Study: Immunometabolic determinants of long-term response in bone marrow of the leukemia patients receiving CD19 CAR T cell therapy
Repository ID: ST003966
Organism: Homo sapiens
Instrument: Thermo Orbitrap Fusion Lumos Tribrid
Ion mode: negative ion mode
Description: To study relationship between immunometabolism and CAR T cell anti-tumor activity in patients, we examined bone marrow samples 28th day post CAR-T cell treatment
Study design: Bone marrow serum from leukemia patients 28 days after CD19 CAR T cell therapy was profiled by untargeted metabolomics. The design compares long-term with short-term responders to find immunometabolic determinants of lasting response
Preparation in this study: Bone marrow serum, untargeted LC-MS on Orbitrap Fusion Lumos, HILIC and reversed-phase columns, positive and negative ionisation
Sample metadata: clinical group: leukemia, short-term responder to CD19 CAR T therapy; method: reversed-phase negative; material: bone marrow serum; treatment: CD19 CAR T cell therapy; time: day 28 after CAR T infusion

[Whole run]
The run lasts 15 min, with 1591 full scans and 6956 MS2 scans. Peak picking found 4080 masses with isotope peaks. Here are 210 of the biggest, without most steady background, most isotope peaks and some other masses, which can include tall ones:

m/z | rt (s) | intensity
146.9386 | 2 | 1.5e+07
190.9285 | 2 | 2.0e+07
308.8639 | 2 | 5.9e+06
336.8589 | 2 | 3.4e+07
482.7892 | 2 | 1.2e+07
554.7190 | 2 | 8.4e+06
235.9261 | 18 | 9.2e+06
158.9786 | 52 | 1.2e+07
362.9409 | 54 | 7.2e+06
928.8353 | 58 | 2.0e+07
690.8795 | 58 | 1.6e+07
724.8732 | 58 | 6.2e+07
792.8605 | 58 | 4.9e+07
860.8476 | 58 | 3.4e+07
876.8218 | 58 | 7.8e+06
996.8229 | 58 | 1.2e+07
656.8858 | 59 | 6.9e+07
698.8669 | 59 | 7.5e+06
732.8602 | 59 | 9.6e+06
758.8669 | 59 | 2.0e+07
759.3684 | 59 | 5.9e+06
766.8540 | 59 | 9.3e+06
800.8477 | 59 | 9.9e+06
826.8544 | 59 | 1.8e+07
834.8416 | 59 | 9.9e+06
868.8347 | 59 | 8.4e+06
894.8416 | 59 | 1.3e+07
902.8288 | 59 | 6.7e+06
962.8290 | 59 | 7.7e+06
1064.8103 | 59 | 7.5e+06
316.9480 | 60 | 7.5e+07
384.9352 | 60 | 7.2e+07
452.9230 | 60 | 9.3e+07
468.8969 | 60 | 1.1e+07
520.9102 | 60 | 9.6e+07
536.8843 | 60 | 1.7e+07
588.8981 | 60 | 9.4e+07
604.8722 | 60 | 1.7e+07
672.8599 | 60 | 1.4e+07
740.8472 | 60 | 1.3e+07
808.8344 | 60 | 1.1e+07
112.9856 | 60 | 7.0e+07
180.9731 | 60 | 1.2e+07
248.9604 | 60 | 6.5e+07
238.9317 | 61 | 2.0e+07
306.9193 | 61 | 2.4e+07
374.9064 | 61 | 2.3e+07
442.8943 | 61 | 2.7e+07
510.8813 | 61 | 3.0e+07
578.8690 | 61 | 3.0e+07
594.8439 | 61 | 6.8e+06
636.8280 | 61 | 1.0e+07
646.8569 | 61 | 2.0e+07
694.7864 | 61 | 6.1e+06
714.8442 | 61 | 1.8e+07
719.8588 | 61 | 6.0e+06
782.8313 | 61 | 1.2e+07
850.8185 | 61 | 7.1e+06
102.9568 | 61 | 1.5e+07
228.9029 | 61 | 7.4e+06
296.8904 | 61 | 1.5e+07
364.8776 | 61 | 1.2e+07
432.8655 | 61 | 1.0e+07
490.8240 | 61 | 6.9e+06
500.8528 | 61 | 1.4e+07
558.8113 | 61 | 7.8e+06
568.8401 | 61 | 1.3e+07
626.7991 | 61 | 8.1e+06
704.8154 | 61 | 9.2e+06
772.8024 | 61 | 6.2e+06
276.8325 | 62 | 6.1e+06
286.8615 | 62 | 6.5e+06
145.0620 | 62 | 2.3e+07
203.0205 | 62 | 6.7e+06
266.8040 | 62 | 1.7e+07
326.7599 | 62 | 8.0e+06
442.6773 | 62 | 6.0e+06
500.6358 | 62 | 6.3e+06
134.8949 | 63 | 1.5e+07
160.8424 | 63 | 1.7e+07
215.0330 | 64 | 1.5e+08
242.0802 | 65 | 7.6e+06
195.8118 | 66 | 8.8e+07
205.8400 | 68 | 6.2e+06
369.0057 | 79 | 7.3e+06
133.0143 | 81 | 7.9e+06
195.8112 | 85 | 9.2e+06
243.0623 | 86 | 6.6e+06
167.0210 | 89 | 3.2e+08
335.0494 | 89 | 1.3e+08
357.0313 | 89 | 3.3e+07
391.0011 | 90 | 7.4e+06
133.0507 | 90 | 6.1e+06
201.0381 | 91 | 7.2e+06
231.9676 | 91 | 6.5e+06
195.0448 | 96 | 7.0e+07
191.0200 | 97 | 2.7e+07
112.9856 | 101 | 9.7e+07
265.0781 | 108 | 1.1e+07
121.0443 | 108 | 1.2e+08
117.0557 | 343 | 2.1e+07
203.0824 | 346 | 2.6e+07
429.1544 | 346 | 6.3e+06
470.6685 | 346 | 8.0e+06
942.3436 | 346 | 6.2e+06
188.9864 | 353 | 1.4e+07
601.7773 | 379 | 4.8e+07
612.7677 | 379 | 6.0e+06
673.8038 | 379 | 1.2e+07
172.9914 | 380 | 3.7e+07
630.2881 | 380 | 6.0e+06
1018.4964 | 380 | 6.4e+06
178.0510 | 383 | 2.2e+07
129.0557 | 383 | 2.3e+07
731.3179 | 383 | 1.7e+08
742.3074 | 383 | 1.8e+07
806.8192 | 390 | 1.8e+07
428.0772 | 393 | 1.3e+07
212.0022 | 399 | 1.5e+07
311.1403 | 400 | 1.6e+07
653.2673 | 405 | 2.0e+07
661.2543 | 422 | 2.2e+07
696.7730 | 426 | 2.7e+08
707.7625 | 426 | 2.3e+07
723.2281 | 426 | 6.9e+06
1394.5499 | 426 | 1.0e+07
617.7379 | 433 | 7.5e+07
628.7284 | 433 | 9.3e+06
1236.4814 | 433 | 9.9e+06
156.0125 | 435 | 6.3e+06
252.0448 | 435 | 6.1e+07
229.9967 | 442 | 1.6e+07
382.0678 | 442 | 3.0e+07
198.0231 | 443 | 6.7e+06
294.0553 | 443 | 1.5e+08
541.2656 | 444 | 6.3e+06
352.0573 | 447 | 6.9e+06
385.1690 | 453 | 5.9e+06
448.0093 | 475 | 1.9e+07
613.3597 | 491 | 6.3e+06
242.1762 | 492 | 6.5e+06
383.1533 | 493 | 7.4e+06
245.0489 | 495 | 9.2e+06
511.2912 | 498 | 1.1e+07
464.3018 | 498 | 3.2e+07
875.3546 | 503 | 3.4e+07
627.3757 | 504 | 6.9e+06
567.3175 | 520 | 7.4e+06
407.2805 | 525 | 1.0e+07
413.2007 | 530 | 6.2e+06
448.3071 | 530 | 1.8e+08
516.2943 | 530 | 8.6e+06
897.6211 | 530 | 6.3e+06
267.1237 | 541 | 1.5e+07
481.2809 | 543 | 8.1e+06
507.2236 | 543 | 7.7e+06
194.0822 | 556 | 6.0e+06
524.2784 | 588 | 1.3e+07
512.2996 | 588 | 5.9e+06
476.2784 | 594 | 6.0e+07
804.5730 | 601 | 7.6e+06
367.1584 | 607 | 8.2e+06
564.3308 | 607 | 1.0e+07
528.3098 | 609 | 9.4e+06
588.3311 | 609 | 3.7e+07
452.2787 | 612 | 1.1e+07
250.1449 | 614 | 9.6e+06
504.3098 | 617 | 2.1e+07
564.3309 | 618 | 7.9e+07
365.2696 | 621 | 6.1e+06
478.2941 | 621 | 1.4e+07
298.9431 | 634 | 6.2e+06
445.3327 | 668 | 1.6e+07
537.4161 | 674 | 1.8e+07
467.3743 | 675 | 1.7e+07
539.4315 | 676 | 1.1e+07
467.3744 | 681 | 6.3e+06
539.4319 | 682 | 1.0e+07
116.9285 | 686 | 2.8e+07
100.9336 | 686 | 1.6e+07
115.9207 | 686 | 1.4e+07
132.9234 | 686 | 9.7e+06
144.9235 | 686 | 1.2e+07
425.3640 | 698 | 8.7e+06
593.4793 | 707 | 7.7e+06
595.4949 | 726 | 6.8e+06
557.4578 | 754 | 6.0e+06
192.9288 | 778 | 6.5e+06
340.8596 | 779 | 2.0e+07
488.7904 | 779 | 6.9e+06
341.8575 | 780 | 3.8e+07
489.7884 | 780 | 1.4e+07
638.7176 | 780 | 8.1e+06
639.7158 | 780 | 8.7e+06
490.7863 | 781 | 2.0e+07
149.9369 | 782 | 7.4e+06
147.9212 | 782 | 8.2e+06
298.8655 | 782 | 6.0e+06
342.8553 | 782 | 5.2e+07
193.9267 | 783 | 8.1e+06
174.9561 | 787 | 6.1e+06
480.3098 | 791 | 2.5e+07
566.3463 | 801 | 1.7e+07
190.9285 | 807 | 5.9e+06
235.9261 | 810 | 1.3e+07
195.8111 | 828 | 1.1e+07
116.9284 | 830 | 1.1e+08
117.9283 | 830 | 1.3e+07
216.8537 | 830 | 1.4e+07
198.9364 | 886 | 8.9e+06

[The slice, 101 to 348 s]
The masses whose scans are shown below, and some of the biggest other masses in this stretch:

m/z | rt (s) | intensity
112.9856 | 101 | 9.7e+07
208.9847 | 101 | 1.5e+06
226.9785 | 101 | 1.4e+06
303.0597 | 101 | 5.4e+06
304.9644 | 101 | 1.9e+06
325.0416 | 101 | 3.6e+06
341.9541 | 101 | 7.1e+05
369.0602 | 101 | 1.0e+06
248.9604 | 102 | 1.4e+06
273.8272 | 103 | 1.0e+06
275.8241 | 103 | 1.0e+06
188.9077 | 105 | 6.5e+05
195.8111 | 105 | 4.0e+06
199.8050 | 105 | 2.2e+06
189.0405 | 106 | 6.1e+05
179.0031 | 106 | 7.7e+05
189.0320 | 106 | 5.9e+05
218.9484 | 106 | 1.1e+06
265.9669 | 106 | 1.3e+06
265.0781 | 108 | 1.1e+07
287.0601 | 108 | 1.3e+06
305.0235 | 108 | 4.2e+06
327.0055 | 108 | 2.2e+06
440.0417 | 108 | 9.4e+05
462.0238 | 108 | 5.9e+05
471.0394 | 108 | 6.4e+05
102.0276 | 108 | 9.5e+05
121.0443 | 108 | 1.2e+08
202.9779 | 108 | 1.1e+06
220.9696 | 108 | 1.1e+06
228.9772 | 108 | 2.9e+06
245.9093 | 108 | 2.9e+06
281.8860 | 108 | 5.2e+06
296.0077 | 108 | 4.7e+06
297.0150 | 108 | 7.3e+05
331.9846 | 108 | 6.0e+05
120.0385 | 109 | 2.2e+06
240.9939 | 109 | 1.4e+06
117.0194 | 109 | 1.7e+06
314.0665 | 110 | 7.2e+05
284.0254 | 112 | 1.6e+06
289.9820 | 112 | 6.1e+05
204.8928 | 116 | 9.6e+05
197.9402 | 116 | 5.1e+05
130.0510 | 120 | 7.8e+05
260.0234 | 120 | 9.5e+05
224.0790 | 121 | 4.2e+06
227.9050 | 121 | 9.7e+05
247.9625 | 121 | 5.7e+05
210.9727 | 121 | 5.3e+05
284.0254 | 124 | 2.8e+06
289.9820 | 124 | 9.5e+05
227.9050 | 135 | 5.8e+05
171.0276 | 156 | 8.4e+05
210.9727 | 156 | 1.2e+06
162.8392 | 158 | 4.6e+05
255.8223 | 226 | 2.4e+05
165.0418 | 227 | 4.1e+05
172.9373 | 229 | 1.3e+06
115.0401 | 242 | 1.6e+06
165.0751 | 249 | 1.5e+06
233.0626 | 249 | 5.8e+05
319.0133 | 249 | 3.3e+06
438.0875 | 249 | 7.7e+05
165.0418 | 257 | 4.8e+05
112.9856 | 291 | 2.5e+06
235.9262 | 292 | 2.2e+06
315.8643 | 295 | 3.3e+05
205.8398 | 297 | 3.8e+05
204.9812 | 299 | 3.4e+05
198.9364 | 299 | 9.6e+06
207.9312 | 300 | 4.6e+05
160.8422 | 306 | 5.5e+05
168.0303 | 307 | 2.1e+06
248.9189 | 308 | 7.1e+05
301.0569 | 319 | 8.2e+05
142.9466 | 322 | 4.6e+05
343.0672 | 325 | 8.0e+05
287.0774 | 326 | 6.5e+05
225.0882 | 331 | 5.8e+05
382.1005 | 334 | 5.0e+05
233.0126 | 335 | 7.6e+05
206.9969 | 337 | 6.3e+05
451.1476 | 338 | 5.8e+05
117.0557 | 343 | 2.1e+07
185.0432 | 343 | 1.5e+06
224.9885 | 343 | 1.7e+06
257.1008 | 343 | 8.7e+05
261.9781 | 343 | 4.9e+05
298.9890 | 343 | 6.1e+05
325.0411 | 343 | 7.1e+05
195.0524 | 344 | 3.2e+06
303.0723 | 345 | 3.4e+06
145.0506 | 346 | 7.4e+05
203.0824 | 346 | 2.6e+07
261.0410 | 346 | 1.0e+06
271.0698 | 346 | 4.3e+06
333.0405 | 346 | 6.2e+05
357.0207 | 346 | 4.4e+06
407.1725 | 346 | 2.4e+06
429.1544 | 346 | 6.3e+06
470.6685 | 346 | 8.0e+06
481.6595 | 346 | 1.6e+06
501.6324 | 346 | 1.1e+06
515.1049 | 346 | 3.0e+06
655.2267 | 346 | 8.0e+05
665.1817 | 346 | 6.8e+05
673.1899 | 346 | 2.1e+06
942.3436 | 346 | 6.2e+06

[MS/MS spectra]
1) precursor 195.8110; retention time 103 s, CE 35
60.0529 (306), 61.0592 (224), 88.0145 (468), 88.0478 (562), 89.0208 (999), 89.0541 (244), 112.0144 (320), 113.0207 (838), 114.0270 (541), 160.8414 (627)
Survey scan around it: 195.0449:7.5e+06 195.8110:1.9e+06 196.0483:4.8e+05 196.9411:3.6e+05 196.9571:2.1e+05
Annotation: No annotation.

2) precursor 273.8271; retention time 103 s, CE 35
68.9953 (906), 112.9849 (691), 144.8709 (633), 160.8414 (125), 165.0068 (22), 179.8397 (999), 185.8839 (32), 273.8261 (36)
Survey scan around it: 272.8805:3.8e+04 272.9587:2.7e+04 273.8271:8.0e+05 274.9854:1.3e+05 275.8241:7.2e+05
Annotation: Likely inorganic or metal-containing ion.

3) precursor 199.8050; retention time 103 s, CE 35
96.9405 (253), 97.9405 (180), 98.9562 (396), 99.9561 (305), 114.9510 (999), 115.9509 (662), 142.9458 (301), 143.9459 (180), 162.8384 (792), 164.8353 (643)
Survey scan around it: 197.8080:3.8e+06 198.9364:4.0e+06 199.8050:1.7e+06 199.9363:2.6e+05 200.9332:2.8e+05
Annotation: Likely inorganic or metal-containing ion.

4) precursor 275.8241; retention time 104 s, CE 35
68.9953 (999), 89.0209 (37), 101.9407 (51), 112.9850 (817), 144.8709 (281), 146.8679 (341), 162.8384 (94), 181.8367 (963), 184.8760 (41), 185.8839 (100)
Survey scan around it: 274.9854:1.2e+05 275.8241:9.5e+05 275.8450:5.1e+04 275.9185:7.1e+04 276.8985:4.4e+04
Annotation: Likely inorganic or metal-containing ion.

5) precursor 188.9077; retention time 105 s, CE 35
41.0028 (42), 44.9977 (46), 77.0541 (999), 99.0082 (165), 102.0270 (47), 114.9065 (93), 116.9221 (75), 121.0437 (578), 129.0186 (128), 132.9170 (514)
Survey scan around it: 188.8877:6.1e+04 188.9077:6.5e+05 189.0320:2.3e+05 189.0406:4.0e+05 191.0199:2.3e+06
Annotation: Likely inorganic or metal-containing ion. A better scan would help confirm this. The spectrum may be mixed.

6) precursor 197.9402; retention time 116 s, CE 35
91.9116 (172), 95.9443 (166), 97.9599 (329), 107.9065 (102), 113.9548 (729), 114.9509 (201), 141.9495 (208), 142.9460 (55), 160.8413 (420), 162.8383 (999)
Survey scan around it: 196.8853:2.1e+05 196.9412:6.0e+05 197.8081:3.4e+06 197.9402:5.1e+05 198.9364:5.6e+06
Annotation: Likely inorganic or metal-containing ion. The spectrum may be mixed.

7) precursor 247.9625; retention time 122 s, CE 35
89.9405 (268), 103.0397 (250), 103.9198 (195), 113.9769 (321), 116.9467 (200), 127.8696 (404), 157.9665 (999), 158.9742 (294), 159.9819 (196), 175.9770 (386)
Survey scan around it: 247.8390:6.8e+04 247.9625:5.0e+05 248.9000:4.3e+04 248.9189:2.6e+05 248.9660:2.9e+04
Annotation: Likely inorganic or metal-containing ion.

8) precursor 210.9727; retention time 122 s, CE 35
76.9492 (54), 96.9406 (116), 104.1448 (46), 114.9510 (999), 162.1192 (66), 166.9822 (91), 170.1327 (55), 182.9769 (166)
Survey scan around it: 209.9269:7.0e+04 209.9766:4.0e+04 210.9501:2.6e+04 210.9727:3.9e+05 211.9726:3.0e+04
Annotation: Likely inorganic or metal-containing ion.

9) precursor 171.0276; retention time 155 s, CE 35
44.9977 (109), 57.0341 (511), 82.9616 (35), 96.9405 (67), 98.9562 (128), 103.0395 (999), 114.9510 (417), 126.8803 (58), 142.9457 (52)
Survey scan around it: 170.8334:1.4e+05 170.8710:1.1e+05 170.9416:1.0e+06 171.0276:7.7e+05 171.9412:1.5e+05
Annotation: Ion C5H8NaO5-, likely [M-H+HCOONa]- of C4H8O3; structure open. This ion alone may not settle the call.
Peak assignments:
44.9977 CHO2- loss of C4H7NaO3
57.0341 C3H5O- loss of C2H3NaO4
103.0395 C4H7O3- loss of CHNaO2

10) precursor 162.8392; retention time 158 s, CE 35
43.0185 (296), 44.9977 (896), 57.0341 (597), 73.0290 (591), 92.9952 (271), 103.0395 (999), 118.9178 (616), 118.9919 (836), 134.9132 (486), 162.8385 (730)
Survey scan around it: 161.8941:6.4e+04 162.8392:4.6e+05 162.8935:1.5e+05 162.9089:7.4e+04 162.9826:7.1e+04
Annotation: Unassigned.

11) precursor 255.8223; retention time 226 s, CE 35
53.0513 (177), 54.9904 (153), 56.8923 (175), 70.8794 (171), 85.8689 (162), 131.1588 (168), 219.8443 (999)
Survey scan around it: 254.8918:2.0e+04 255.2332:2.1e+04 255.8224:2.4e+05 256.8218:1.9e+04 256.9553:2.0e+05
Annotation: Likely inorganic or metal-containing ion.

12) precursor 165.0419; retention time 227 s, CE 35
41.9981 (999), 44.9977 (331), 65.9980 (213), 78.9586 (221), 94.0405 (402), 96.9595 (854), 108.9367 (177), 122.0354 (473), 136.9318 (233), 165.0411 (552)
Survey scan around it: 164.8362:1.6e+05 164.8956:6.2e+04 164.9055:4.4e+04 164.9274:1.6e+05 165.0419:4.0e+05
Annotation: Composition C6H5N4O2-; not identified further.
Peak assignments:
41.9981 CNO- loss of C5H5N3O
44.9977 CHO2- loss of C5H4N4
65.9980 C3NO- loss of C3H5N3O
94.0405 C4H4N3- loss of C2HNO2
122.0354 C5H4N3O- loss of HNCO
165.0411 C6H5N4O2- precursor

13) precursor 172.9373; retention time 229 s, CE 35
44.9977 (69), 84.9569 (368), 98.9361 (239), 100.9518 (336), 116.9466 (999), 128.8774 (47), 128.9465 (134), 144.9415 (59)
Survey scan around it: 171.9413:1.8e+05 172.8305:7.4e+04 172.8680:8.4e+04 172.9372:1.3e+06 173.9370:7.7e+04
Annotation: Likely inorganic or metal-containing ion.

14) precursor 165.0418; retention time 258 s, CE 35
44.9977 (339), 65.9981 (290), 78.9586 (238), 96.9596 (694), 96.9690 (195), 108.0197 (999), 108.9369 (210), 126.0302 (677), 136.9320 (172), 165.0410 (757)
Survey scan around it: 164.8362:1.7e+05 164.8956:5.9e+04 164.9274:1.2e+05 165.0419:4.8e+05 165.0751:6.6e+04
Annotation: [M-H]- of C6H6N4O2, probably 1-Methylxanthine, Cn1c(=O)[nH]c2nc[nH]c2c1=O. Class: Imidazopyrimidines. The spectrum may be mixed.
Ranked candidates for C6H6N4O2 [M-H]-:
1-Methylxanthine, Cn1c(=O)[nH]c2nc[nH]c2c1=O, p=0.86
not listed, p=0.14
Peak assignments:
44.9977 CHO2- loss of C5H4N4
65.9981 C3NO- loss of C3H5N3O
108.0197 C4H2N3O- loss of C2H3NO
126.0302 C4H4N3O2- loss of C2HN
165.0410 C6H5N4O2- precursor

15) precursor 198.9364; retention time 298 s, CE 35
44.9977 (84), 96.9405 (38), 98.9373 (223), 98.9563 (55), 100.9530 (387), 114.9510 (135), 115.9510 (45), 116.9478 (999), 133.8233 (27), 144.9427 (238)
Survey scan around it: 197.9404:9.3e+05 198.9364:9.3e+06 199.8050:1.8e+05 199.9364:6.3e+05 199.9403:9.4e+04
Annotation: Likely inorganic or metal-containing ion.

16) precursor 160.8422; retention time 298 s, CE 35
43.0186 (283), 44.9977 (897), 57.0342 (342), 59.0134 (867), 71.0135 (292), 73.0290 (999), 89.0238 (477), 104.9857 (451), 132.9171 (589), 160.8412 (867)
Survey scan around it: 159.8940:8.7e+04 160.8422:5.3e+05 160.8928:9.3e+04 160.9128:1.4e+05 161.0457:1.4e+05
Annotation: Unassigned.

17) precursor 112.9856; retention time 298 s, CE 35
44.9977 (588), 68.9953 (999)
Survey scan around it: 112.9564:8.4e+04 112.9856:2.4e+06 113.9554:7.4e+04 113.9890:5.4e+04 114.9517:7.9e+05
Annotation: [M-H]- of C2HF3O2, probably Trifluoroacetic acid, O=C(O)C(F)(F)F. Class: Carboxylic acids and derivatives.
Ranked candidates for C2HF3O2 [M-H]-:
Trifluoroacetic acid, O=C(O)C(F)(F)F, p=0.81
not listed, p=0.19
Peak assignments:
68.9953 CF3- loss of CO2

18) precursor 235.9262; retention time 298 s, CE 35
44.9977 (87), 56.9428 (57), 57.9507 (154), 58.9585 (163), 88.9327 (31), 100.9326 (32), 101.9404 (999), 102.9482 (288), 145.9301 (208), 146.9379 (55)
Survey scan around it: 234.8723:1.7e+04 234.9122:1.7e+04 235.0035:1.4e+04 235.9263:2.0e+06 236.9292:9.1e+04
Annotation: Likely inorganic or metal-containing ion.

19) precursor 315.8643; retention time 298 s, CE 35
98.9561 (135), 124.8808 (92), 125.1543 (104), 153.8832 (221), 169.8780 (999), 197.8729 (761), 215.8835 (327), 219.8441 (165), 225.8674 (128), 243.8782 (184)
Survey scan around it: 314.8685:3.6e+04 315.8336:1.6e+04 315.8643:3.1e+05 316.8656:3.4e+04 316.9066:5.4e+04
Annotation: Likely inorganic or metal-containing ion.

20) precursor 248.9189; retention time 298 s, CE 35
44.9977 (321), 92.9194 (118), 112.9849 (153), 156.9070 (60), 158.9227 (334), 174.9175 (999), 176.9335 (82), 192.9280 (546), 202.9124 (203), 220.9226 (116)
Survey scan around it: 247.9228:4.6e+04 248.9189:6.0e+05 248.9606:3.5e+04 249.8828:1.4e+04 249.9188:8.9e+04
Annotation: Likely inorganic or metal-containing ion.

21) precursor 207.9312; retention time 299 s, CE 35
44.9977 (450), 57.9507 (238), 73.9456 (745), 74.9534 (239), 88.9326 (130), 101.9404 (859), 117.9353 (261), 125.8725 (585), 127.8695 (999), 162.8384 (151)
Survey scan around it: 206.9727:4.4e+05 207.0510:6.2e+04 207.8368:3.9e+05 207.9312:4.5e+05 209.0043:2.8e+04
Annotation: Likely inorganic or metal-containing ion.

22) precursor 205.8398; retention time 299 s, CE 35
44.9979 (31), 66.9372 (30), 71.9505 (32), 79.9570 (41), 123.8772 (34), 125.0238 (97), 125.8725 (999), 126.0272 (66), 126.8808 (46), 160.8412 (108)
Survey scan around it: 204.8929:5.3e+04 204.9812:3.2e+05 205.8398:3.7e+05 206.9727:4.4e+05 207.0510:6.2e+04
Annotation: Likely inorganic or metal-containing ion.

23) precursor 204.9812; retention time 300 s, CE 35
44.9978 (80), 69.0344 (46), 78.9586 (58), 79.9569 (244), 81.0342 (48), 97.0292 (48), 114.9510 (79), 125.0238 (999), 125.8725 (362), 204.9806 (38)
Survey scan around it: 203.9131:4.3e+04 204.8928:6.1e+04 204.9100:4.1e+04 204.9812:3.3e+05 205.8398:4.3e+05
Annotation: Composition C6H5O6S-; not identified further.
Peak assignments:
44.9978 CHO2- loss of C5H4O4S
69.0344 C4H5O- loss of C2O5S
81.0342 C5H5O- loss of CO5S
97.0292 C5H5O2- loss of CO4S
125.0238 C6H5O3- loss of SO3
204.9806 C6H5O6S- precursor

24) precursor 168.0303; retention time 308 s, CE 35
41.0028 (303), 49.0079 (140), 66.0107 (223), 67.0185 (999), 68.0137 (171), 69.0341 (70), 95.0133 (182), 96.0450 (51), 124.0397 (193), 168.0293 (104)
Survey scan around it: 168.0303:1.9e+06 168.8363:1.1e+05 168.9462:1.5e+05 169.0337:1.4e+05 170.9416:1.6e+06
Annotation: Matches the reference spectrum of N-(2-furoyl)glycine. Formula C7H7NO4, ion [M-H]-, structure C(=O)(NCC(=O)O)c1ccco1.
Peak assignments:
41.0028 C2HO- loss of C5H5NO3
49.0079 C4H- loss of C3H5NO4
66.0107 C4H2O-•
67.0185 C4H3O- (*c1ccco1)
68.0137 C3H2NO- loss of C4H4O3
69.0341 C4H5O- loss of C3HNO3
95.0133 C5H3O2- (*C(=O)c1ccco1)
96.0450 C5H6NO- loss of C2O3
124.0397 C6H6NO2- loss of CO2
168.0293 C7H6NO4- precursor

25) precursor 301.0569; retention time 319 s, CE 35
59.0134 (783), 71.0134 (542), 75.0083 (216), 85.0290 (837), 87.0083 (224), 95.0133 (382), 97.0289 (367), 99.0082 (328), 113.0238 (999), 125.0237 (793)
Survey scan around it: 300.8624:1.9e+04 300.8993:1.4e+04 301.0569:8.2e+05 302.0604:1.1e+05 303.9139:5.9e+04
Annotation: Ion C12H13O9-, likely [M-H]- of C12H14O9; structure open. Class: Organooxygen compounds.
Ranked candidates for C12H14O9 [M-H]-:
O=C(O)C1OC(Oc2ccc(O)cc2O)C(O)C(O)C1O, p=0.11
O=C(O)C1OC(Oc2cc(O)cc(O)c2)C(O)C(O)C1O, p=0.08
Cc1occc(=O)c1OC1OC(C(=O)O)C(O)C(O)C1O (in silico), p=0.03
not listed, p=0.78
Peak assignments:
59.0134 C2H3O2-
71.0134 C3H3O2-
75.0083 C2H3O3-
85.0290 C4H5O2-
87.0083 C3H3O3-
95.0133 C5H3O2-
97.0289 C5H5O2-
99.0082 C4H3O3-
113.0238 C5H5O3- loss of C7H8O6
125.0237 C6H5O3- loss of C6H8O6

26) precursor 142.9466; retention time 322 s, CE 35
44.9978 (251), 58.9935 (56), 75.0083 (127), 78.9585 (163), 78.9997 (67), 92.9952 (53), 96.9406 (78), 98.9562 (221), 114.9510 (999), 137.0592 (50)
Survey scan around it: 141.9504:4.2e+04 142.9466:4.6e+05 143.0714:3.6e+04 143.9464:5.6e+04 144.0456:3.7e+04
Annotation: Likely inorganic or metal-containing ion.

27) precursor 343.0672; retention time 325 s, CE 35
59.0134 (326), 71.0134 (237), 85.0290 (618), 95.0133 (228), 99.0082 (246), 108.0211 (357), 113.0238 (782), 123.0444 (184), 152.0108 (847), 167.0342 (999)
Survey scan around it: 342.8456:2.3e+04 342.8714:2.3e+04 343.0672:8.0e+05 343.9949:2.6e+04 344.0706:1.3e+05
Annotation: [M-H]- of C14H16O10; a weak lead is Vanillic acid glucuronide, COc1cc(C(=O)OC2OC(C(=O)O)C(O)C(O)C2O)ccc1O or something close to it.
Ranked candidates for C14H16O10 [M-H]-:
Vanillic acid glucuronide, COc1cc(C(=O)OC2OC(C(=O)O)C(O)C(O)C2O)ccc1O, p=0.08
Vanillic acid 4-O-glucuronide, COc1cc(C(=O)O)ccc1OC1OC(C(=O)O)C(O)C(O)C1O, p=0.04
not listed, p=0.88
Peak assignments:
59.0134 C2H3O2-
71.0134 C3H3O2-
85.0290 C4H5O2-
95.0133 C5H3O2-
99.0082 C4H3O3-
108.0211 C6H4O2-•
113.0238 C5H5O3-
123.0444 C7H7O2-
152.0108 C7H4O4-•
167.0342 C8H7O4- loss of C6H8O6

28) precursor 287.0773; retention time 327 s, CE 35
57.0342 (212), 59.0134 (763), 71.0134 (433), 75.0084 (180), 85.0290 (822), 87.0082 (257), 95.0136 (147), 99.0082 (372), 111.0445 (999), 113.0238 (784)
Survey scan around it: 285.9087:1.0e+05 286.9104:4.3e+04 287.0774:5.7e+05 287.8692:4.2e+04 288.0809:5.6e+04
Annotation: Ion C12H15O8-, likely [M-H]- of C12H16O8; structure open. Class: Organooxygen compounds.
Ranked candidates for C12H16O8 [M-H]-:
CC1=C(OC2OC(C(=O)O)C(O)C(O)C2O)C(=O)CC1 (in silico), p=0.06
CC=CC=CC(=O)OC1OC(C(=O)O)C(O)C(O)C1O (in silico), p=0.03
CC(C=O)=CC=COC1OC(C(=O)O)C(O)C(O)C1O (in silico), p=0.03
O=C1CCCC=C1OC1OC(C(=O)O)C(O)C(O)C1O (in silico), p=0.03
not listed, p=0.85
Peak assignments:
57.0342 C3H5O-
59.0134 C2H3O2-
71.0134 C3H3O2-
75.0084 C2H3O3-
85.0290 C4H5O2-
87.0082 C3H3O3-
95.0136 C5H3O2- loss of C7H12O6
99.0082 C4H3O3- loss of C8H12O5
111.0445 C6H7O2- loss of C6H8O6
113.0238 C5H5O3- loss of C7H10O5

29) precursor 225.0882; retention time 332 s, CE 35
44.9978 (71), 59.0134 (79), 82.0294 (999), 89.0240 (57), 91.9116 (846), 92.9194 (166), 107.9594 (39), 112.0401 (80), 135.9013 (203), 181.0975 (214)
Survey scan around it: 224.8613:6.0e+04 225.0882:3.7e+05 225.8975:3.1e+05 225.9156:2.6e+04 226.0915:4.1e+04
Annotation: Tentative composition C10H13N2O4-. This spectrum alone may not be enough to confirm it. Much of the strong signal is not assigned to this ion.

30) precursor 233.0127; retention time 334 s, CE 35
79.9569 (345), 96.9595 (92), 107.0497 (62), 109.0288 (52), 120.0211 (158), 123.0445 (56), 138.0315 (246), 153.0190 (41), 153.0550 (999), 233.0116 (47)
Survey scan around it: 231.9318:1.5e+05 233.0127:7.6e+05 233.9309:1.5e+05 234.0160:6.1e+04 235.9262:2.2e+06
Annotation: [M-H]- of C8H10O6S; a weak lead is vanillyl alcohol 4-sulfate, COc1cc(CO)ccc1OS(=O)(=O)O or something close to it. Class: Organic sulfuric acids and derivatives.
Ranked candidates for C8H10O6S [M-H]-:
vanillyl alcohol 4-sulfate, COc1cc(CO)ccc1OS(=O)(=O)O, p=0.38
not listed, p=0.62
Peak assignments:
96.9595 HO4S- loss of C8H8O2
107.0497 C7H7O- loss of CH2O5S
109.0288 C6H5O2- loss of C2H4O4S
120.0211 C7H4O2-•
123.0445 C7H7O2- loss of CH2O4S
138.0315 C7H6O3-•
153.0190 C7H5O4- loss of CH4O2S
153.0550 C8H9O3- loss of SO3
233.0116 C8H9O6S- precursor

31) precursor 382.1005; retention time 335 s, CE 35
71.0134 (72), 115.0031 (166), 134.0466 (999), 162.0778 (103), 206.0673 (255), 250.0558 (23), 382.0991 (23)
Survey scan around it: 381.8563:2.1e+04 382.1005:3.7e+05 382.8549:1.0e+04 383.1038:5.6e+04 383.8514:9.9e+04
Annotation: Neutral formula C14H17N5O8 ([M-H]-); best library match S-N6-succinyladenosine, SMILES OC(=O)CC(Nc1ncnc2c1ncn2C1OC(CO)C(O)C1O)C(=O)O.
Peak assignments:
71.0134 C3H3O2-
115.0031 C4H3O4- (*C(CC(=O)O)C(=O)O)
134.0466 C5H4N5- deprotonated adenine
162.0778 C7H8N5-
206.0673 C8H8N5O2- loss of C6H8O6
250.0558 C8H12NO8- loss of C6H4N4
382.0991 C14H16N5O8- precursor

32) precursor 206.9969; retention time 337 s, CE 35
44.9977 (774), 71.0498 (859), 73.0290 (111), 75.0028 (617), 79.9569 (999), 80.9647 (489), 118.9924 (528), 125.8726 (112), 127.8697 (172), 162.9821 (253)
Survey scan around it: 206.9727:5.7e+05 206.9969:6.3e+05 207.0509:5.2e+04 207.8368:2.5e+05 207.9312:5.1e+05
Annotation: Tentative composition C6H7O6S-. The spectrum may be mixed.
Ranked candidates for C6H8O6S [M-H]-:
furaneol sulfate, CC1=C(OS(=O)(=O)O)C(=O)C(C)O1, p=0.16
4.5-Dimethyl-3-hydroxy-2,5-dihydrofuran-2-one sulfate, CC1=C(OS(=O)(=O)O)C(=O)OC1C, p=0.04
not listed, p=0.80
Peak assignments:
44.9977 CHO2- loss of C5H6O4S
71.0498 C4H7O- loss of C2O5S
73.0290 C3H5O2- loss of C3H2O4S
80.9647 HO3S- loss of C6H6O3

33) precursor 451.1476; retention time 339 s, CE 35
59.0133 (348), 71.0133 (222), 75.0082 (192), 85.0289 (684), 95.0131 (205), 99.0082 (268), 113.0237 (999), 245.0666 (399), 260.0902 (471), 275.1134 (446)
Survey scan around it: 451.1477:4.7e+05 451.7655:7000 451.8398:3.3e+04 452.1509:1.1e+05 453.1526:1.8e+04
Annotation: Ion C19H23N4O9-, likely [M-H]- of C19H24N4O9; structure open.
Ranked candidates for C19H24N4O9 [M-H]-:
COc1cc(Cc2cnc(N)nc2N)cc(OC)c1OC1OC(C(=O)O)C(O)C(O)C1O (in silico), p=0.09
COc1cc(Cc2cnc(N)nc2N)cc(OC2OC(C(=O)O)C(O)C(O)C2O)c1OC (in silico), p=0.03
not listed, p=0.88
Peak assignments:
59.0133 C2H3O2-
71.0133 C3H3O2-
75.0082 C2H3O3-
85.0289 C4H5O2-
95.0131 C5H3O2-
99.0082 C4H3O3-
113.0237 C5H5O3-
245.0666 C11H9N4O3-
260.0902 C12H12N4O3-•
275.1134 C13H15N4O3- loss of C6H8O6

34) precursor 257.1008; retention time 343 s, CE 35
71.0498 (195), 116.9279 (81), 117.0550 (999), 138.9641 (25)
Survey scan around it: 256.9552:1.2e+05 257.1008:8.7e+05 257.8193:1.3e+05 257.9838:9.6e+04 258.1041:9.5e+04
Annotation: Not annotated.

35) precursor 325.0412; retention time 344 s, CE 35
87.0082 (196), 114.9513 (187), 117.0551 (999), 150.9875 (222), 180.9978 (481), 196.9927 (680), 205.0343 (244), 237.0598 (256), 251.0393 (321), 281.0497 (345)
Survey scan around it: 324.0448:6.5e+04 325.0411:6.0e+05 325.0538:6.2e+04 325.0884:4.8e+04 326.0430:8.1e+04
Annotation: C10H13O12- fits the precursor's mass; [M-H]- of C10H14O12. Structure not assigned.
Peak assignments:
87.0082 C3H3O3-
117.0551 C5H9O3-
180.9978 C4H5O8- loss of C6H8O4
205.0343 C7H9O7- loss of C3H4O5
237.0598 C8H13O8- loss of C2O4
251.0393 C8H11O9- loss of C2H2O3
281.0497 C9H13O10- loss of CO2

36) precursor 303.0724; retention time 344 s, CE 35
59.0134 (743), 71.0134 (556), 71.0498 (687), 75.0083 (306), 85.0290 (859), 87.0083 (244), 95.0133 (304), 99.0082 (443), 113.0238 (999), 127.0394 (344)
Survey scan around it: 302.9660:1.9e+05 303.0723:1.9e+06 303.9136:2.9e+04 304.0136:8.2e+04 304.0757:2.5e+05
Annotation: Ion C12H15O9-, likely [M-H]- of C12H16O9; structure open.
Ranked candidates for C12H16O9 [M-H]-:
CC1=C(OC2OC(C(=O)O)C(O)C(O)C2O)C(=O)C(C)O1 (in silico), p=0.16
not listed, p=0.84
Peak assignments:
59.0134 C2H3O2-
71.0134 C3H3O2-
71.0498 C4H7O-
75.0083 C2H3O3-
85.0290 C4H5O2-
87.0083 C3H3O3-
95.0133 C5H3O2-
99.0082 C4H3O3-
113.0238 C5H5O3- loss of C7H10O6
127.0394 C6H7O3- loss of C6H8O6

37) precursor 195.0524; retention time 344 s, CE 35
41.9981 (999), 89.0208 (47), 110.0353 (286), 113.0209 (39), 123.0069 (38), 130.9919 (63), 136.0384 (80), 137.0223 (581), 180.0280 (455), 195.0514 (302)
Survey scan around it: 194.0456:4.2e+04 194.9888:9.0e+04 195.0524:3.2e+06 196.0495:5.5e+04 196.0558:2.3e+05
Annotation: Ion C7H7N4O3-, likely [M-H]- of C7H8N4O3; structure open. Class: Imidazopyrimidines.
Ranked candidates for C7H8N4O3 [M-H]-:
1,7-dimethyluric acid, Cn1c(=O)[nH]c2[nH]c(=O)n(C)c2c1=O, p=0.19
1,3-dimethyluric acid, Cn1c(=O)c2[nH]c(=O)[nH]c2n(C)c1=O, p=0.08
6,8-dihydroxy-3,7-dimethylpurin-2-one, Cn1c(=O)[nH]c(=O)c2c1[nH]c(=O)n2C, p=0.05
not listed, p=0.68
Peak assignments:
41.9981 CNO- loss of C6H7N3O2
110.0353 C4H4N3O- loss of C3H3NO2
137.0223 C5H3N3O2-•
180.0280 C6H4N4O3-•
195.0514 C7H7N4O3- precursor

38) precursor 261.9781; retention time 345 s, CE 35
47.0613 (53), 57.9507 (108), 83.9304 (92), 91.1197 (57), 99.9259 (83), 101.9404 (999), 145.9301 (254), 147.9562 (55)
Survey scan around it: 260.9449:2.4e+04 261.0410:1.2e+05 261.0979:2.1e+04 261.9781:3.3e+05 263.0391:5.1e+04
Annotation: Likely inorganic or metal-containing ion.

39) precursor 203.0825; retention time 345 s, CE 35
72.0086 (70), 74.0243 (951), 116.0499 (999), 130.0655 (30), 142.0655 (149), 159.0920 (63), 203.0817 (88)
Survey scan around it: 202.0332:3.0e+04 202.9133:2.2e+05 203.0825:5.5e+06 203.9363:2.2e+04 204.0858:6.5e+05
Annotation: C11H12N2O2, seen as [M-H]-. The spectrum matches Tryptophan, NC(Cc1c[nH]c2ccccc12)C(=O)O (MSI level 2). No standard was run, so an isomer is possible. Belongs to Indoles and derivatives.
Peak assignments:
72.0086 C2H2NO2- loss of C9H9N
74.0243 C2H4NO2- glycinate
116.0499 C8H6N- (*c1c[nH]c2ccccc12)
142.0655 C10H8N- loss of CH3NO2
159.0920 C10H11N2- loss of CO2
203.0817 C11H11N2O2- precursor

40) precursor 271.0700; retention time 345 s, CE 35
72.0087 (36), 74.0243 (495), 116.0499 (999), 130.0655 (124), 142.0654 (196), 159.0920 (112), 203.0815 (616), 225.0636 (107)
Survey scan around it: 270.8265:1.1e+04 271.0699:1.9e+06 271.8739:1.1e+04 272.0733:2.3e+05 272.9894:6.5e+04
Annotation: Comes out with scan 39, and the two masses fit one molecule, C11H12N2O2, as [M-H]- there and [M-H+HCOONa]- here. So this ion is probably C12H12N2NaO4-.
Peak assignments:
74.0243 C2H4NO2- loss of C10H8NNaO2
116.0499 C8H6N- loss of C4H6NNaO4
130.0655 C9H8N- loss of C3H4NNaO4
142.0654 C10H8N- loss of C2H4NNaO4
159.0920 C10H11N2- loss of C2HNaO4
203.0815 C11H11N2O2- loss of CHNaO2
225.0636 C11H10N2NaO2- loss of CH2O2

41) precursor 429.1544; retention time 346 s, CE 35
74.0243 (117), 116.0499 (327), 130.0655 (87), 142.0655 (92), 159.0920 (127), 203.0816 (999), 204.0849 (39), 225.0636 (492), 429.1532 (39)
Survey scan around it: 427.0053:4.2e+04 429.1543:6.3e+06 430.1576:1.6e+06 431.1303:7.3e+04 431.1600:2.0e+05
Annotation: Appears at about the same time as scan 39, and the two masses fit one molecule, C11H12N2O2, as [M-H]- there and [2M+Na-2H]- here. So this ion is probably C22H22N4NaO4-.
Peak assignments:
74.0243 C2H4NO2-
116.0499 C8H6N-
130.0655 C9H8N-
142.0655 C10H8N-
159.0920 C10H11N2-
203.0816 C11H11N2O2-
225.0636 C11H10N2NaO2-
429.1532 C22H22N4NaO4- precursor

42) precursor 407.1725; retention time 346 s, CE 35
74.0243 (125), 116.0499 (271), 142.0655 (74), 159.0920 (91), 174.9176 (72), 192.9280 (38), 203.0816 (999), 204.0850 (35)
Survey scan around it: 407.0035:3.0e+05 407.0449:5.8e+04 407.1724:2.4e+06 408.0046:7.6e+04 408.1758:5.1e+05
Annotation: Comes out with scan 39, and together they fit one molecule, C11H12N2O2, as [M-H]- there and [2M-H]- here. So this ion is probably C22H23N4O4-.
Peak assignments:
74.0243 C2H4NO2-
116.0499 C8H6N-
142.0655 C10H8N-
159.0920 C10H11N2-
203.0816 C11H11N2O2-

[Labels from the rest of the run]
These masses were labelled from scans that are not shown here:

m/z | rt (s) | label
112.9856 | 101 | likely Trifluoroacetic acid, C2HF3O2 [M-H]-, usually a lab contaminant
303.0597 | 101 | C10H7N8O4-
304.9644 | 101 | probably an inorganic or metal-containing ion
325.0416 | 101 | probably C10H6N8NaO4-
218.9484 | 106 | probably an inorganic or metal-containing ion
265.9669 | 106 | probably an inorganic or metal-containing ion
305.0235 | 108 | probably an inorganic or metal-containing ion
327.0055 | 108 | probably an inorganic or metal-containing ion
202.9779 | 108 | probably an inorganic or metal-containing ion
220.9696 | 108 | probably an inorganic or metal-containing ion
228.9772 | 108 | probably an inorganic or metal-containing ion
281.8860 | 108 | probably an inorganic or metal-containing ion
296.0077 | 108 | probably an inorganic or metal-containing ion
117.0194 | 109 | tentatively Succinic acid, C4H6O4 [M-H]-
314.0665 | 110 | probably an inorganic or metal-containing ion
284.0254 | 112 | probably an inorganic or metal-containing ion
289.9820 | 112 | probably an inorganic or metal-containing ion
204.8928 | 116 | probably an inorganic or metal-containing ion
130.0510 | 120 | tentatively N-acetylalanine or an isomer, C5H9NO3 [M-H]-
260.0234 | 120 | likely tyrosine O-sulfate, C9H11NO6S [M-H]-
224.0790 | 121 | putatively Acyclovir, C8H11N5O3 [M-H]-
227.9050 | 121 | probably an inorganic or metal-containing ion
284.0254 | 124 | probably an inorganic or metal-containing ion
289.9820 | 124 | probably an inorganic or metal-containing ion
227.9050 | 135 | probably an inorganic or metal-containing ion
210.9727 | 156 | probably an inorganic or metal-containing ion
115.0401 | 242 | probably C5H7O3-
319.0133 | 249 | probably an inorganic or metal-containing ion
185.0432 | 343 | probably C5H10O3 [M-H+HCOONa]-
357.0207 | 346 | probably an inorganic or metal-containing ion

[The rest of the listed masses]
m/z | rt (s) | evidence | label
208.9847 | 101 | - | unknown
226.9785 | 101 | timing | probably [2M-H]- of the molecule that gives 112.9856 (likely Trifluoroacetic acid), usually a lab contaminant
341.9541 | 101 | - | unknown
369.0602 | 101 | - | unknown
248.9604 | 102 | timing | probably [2M+Na-2H]- of the molecule that gives 112.9856 (likely Trifluoroacetic acid), usually a lab contaminant
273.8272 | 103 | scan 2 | probably an inorganic or metal-containing ion
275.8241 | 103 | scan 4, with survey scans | probably an isotope peak of 273.8272
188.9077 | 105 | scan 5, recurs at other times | probably an inorganic or metal-containing ion (perhaps background, or a peak's tail)
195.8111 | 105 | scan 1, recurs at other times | unknown (perhaps background, or a peak's tail)
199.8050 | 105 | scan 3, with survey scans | probably an isotope peak of 197.8080
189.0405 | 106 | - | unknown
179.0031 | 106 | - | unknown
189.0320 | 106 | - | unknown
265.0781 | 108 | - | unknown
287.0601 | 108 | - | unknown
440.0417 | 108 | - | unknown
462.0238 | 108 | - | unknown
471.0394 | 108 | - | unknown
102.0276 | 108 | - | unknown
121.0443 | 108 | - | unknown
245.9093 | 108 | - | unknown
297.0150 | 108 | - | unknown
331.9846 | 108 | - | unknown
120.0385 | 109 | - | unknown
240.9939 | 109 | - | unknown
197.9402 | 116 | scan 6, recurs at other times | probably an inorganic or metal-containing ion (perhaps background, or a peak's tail)
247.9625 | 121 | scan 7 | probably an inorganic or metal-containing ion
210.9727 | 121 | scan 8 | probably an inorganic or metal-containing ion
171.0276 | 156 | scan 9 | probably C4H8O3 [M-H+HCOONa]-
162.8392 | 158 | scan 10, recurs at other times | unknown (perhaps background, or a peak's tail)
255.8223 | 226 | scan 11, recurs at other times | probably an inorganic or metal-containing ion (perhaps background, or a peak's tail)
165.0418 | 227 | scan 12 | C6H5N4O2-
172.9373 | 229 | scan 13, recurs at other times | probably an inorganic or metal-containing ion (perhaps background, or a peak's tail)
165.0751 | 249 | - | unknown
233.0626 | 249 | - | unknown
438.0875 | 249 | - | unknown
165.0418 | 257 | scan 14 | likely 1-Methylxanthine, C6H6N4O2 [M-H]- (the spectrum may be mixed)
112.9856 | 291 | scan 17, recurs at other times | likely Trifluoroacetic acid, C2HF3O2 [M-H]-, usually a lab contaminant (perhaps background, or a peak's tail)
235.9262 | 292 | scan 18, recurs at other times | probably an inorganic or metal-containing ion (perhaps background, or a peak's tail)
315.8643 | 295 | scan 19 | probably an inorganic or metal-containing ion
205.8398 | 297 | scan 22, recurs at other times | probably an inorganic or metal-containing ion (perhaps background, or a peak's tail)
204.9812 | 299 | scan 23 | C6H5O6S-
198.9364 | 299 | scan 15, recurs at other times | probably an inorganic or metal-containing ion (perhaps background, or a peak's tail)
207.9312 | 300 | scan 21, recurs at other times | probably an inorganic or metal-containing ion (perhaps background, or a peak's tail)
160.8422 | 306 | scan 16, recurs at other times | unknown (perhaps background, or a peak's tail)
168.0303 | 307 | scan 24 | putatively N-(2-furoyl)glycine, C7H7NO4 [M-H]-
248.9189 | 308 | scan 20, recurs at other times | probably an inorganic or metal-containing ion (perhaps background, or a peak's tail)
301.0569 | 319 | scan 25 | probably C12H14O9 [M-H]-
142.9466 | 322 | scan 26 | probably an inorganic or metal-containing ion
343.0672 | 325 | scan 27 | tentatively Vanillic acid glucuronide or an isomer, C14H16O10 [M-H]-
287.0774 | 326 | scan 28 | probably C12H16O8 [M-H]-
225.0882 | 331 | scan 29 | tentatively C10H13N2O4- (the spectrum may be mixed)
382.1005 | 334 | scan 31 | putatively S-N6-succinyladenosine, C14H17N5O8 [M-H]-
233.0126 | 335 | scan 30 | tentatively vanillyl alcohol 4-sulfate or an isomer, C8H10O6S [M-H]-
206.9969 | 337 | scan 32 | tentatively C6H7O6S- (the spectrum may be mixed)
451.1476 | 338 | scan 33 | probably C19H24N4O9 [M-H]-
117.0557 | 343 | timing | probably [M-H]- of the molecule that gives 185.0432 (C5H10O3)
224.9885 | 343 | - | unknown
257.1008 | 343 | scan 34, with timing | probably [2M+Na-2H]- of the molecule that gives 185.0432 (C5H10O3)
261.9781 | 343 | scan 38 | probably an inorganic or metal-containing ion
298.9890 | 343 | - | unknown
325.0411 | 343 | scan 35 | probably C10H14O12 [M-H]-
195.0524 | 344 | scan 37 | probably C7H8N4O3 [M-H]-
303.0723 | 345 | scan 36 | probably C12H16O9 [M-H]-
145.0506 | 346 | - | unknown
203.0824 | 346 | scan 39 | putatively Tryptophan, C11H12N2O2 [M-H]-
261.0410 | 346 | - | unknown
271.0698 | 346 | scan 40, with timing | probably [M-H+HCOONa]- of the molecule that gives 203.0824 (putatively Tryptophan)
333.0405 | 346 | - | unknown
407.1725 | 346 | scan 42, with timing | probably [2M-H]- of the molecule that gives 203.0824 (putatively Tryptophan)
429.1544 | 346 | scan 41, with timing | probably [2M+Na-2H]- of the molecule that gives 203.0824 (putatively Tryptophan)
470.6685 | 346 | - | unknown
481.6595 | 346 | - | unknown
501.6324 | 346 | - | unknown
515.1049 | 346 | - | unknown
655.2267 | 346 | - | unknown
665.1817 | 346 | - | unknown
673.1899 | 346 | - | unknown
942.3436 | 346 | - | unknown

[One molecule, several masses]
- At 101 s, 3 masses probably come from one molecule, likely Trifluoroacetic acid (C2HF3O2), usually a lab contaminant: 112.9856 [M-H]-, 226.9785 [2M-H]- and 248.9604 [2M+Na-2H]-.
- At 343 s, 3 masses probably come from one molecule, C5H10O3: 185.0432 [M-H+HCOONa]-, 117.0557 [M-H]- and 257.1008 [2M+Na-2H]-.
- At 346 s, 4 masses probably come from one molecule, putatively Tryptophan (C11H12N2O2): 203.0824 [M-H]-, 271.0698 [M-H+HCOONa]-, 407.1725 [2M-H]- and 429.1544 [2M+Na-2H]-.